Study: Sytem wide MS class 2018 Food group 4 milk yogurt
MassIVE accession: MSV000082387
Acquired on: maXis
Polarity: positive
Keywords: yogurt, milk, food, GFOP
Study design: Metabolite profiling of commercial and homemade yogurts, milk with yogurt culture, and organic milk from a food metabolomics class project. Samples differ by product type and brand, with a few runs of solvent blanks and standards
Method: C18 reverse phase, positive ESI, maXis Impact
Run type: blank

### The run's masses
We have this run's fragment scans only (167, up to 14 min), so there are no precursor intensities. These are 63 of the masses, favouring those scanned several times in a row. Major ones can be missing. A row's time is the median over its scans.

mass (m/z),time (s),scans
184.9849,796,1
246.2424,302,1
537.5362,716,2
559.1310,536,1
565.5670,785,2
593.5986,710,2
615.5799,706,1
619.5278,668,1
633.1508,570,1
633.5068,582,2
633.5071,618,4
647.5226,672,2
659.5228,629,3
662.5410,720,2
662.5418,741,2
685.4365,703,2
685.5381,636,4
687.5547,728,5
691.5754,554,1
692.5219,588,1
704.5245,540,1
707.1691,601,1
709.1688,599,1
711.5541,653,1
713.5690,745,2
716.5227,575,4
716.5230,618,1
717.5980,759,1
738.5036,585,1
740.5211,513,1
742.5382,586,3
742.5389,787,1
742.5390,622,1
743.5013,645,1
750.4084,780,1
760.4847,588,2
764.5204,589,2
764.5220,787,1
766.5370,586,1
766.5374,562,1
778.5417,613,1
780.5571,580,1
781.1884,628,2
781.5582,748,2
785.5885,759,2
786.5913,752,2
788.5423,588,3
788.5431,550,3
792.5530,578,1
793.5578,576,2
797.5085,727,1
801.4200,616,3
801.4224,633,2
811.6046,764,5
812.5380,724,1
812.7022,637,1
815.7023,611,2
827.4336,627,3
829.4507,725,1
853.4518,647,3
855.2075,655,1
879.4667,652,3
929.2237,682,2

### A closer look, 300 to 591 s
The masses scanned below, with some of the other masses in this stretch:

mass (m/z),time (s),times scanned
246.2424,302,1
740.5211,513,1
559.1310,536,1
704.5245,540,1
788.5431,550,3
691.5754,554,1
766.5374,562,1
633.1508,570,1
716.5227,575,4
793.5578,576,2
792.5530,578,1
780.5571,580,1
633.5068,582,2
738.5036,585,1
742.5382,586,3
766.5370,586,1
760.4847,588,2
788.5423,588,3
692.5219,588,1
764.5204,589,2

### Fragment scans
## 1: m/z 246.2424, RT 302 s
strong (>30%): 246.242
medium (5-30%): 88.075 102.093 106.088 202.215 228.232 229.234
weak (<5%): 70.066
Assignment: Composition C14H32NO2+; not identified further. A better scan would help confirm this. (p = 0.96).
Peak assignments: 246.242 = precursor; 228.232 = C14H30NO+

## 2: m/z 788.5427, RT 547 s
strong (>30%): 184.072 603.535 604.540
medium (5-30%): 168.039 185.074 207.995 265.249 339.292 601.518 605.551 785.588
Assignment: [M+H]+ of PS 36:2, C42H78NO10P (rule-based lipid annotation).
Peak assignments: 605.551 = C39H73O4+; 603.535 = C39H71O4+; 601.518 = C39H69O4+

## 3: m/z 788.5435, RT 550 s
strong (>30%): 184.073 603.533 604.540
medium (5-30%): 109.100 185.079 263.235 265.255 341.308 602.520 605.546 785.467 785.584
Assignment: PS 36:2, C42H78NO10P, [M+H]+; phosphatidylserine by its class-specific fragments. Only the total of carbons and double bonds is known.
Peak assignments: 604.540 = C35H75NO4P+; 603.533 = C39H71O4+

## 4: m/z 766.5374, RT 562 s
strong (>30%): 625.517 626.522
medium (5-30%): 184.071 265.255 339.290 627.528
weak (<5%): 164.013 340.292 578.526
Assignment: Composition C43H77NO8P+; not identified further.

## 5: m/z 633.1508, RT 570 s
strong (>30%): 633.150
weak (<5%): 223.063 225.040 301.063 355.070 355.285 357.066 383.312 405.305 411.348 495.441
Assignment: Reads as siloxane background ion. A better scan would help confirm this. (p = 0.93)

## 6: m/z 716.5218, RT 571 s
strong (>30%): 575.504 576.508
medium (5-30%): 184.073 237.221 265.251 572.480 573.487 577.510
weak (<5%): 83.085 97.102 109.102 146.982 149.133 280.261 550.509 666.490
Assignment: Composition C39H75NO8P+; not identified further. (p = 1.00). Likely class: Glycerophospholipids.
Peak assignments: 575.504 = C37H67O4+; 573.487 = C37H65O4+; 572.480 = C33H67NO4P+; 265.251 = C18H33O+; 237.221 = C16H29O+; 184.073 = C5H15NO4P+; 149.133 = C11H17+; 109.102 = C8H13+; 97.102 = C7H13+; 83.085 = C6H11+

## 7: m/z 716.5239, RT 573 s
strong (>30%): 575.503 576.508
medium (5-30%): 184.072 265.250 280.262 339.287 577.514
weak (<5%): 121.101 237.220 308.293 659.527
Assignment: Composition C39H75NO8P+; not identified further. (p = 1.00). Likely class: Glycerophospholipids.
Peak assignments: 575.503 = C37H67O4+; 121.101 = C9H13+

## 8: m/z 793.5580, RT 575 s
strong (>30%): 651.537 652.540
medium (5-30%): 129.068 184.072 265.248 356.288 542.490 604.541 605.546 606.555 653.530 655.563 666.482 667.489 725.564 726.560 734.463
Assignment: Tentative composition C45H79NO8P+. (p = 0.88) Likely class: Glycerophospholipids. The selected precursor is its M+1 isotope peak.

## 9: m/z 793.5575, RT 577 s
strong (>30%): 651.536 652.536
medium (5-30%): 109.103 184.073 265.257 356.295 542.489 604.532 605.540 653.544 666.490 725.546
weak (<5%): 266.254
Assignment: Composition C45H79NO8P+; not identified further. (p = 0.90) Likely class: Glycerophospholipids. The selected precursor is its M+1 isotope peak.

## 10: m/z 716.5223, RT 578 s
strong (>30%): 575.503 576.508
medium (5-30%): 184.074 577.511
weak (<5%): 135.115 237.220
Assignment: Composition C39H75NO8P+; not identified further. (p = 0.98). Likely class: Glycerophospholipids. A better scan would help confirm this.
Peak assignments: 575.503 = C37H67O4+; 184.074 = C5H15NO4P+

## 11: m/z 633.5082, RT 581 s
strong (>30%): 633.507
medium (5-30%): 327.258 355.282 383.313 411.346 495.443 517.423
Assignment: C37H70NaO6+; most likely C37H70O6 as [M+Na]+. No structure assigned. (p = 0.91). Likely class: Glycerolipids. A better scan would help confirm this.
Peak assignments: 633.507 = precursor; 517.423 = C31H58NaO4+; 495.443 = C31H59O4+; 383.313 = C21H44NaO4+; 355.282 = C19H40NaO4+

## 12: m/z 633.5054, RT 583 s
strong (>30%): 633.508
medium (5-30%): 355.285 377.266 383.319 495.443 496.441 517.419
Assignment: C37H70NaO6+; most likely C37H70O6 as [M+Na]+. No structure assigned. (p = 0.97). Likely class: Glycerolipids.
Peak assignments: 633.508 = precursor; 495.443 = C31H59O4+; 377.266 = C21H38NaO4+; 355.285 = C21H39O4+

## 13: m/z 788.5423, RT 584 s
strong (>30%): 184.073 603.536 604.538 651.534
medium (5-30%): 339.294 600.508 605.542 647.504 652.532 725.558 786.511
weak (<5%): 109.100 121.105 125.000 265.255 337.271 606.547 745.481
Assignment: Lipid: PS 36:2 (C42H78NO10P, [M+H]+). Sum composition; the individual chains are not resolved.
Peak assignments: 651.534 = C36H76O7P+; 603.536 = C39H71O4+

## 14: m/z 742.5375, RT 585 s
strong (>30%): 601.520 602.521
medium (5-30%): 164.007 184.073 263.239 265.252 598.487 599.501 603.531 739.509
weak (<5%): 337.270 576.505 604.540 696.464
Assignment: Composition C41H77NO8P+; not identified further. (p = 0.99). Likely class: Glycerophospholipids.
Peak assignments: 601.520 = C39H69O4+; 599.501 = C39H67O4+; 265.252 = C18H33O+; 184.073 = C5H15NO4P+

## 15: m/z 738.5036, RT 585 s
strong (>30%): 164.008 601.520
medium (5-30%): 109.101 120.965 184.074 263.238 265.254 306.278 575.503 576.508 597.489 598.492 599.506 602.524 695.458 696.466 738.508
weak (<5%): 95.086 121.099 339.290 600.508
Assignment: Tentative composition C39H74NNaO8P+. (p = 0.86). Likely class: Glycerophospholipids.
Peak assignments: 738.508 = precursor; 339.290 = C21H39O3+; 265.254 = C18H33O+; 263.238 = C18H31O+; 164.008 = C2H8NNaO4P+; 109.101 = C8H13+; 95.086 = C7H11+

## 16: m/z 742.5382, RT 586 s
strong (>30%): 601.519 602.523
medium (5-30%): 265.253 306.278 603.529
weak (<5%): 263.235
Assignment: Lipid: PE 36:3 (C41H76NO8P, [M+H]+).
Peak assignments: 601.519 = C39H69O4+; 306.278 = C20H36NO+; 265.253 = C18H33O+

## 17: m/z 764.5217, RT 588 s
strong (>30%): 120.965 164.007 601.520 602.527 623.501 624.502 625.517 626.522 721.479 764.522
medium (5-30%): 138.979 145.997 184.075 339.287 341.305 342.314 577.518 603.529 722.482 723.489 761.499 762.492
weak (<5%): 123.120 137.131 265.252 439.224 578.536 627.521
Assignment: Elutes with scan 16, and the two masses fit one molecule, C41H76NO8P, as [M+H]+ there and [M+Na]+ here. That would make the ion C41H76NNaO8P+.
Peak assignments: 764.522 = precursor; 721.479 = C39H71NaO8P+; 623.501 = C39H68NaO4+; 601.520 = C39H69O4+; 341.305 = C21H41O3+; 339.287 = C19H40NaO3+; 265.252 = C18H33O+; 184.075 = C12H10NO+; 164.007 = C2H8NNaO4P+; 138.979 = C2H4O5P+

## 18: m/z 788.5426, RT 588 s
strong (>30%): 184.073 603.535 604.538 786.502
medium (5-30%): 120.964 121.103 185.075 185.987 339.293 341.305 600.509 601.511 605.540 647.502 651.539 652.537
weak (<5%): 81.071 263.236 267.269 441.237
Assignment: PS 36:2, C42H78NO10P, [M+H]+; phosphatidylserine by its class-specific fragments. Only the total of carbons and double bonds is known.
Peak assignments: 647.502 = C36H72O7P+; 603.535 = C39H71O4+; 600.509 = C35H71NO4P+; 341.305 = C21H41O3+; 267.269 = C18H35O+; 263.236 = C18H31O+; 81.071 = C6H9+

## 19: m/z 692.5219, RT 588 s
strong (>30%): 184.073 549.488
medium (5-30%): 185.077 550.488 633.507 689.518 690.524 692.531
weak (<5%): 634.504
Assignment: Level 3: PC 29:0 | C37H74NO8P | [M+H]+. Only the total of carbons and double bonds is known.
Peak assignments: 549.488 = C35H65O4+; 184.073 = C5H15NO4P+

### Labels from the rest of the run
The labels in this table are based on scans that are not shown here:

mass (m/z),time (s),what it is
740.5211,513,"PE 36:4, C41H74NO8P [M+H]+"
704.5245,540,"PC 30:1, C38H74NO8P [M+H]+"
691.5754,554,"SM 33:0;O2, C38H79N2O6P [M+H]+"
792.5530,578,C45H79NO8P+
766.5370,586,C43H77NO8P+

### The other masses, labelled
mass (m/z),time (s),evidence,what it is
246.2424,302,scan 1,probably C14H32NO2+
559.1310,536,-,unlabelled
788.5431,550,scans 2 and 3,"PS 36:2, C42H78NO10P [M+H]+"
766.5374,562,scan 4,probably C43H77NO8P+
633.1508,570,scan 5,probably a siloxane background ion
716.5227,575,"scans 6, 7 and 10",C39H75NO8P+
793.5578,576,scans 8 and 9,perhaps an isotope peak of C45H79NO8P+
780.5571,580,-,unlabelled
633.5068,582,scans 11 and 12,probably C37H70O6 [M+Na]+
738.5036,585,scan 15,tentatively C39H74NNaO8P+
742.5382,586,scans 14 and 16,"PE 36:3, C41H76NO8P [M+H]+"
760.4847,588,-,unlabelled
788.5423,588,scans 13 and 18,"PS 36:2, C42H78NO10P [M+H]+"
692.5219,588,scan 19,"PC 29:0, C37H74NO8P [M+H]+"
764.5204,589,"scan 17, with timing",probably [M+Na]+ of the molecule that gives 742.5382 (PE 36:3)

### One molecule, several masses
- At 586 s, 2 masses probably come from one molecule, PE 36:3 (C41H76NO8P): 742.5382 [M+H]+ and 764.5204 [M+Na]+.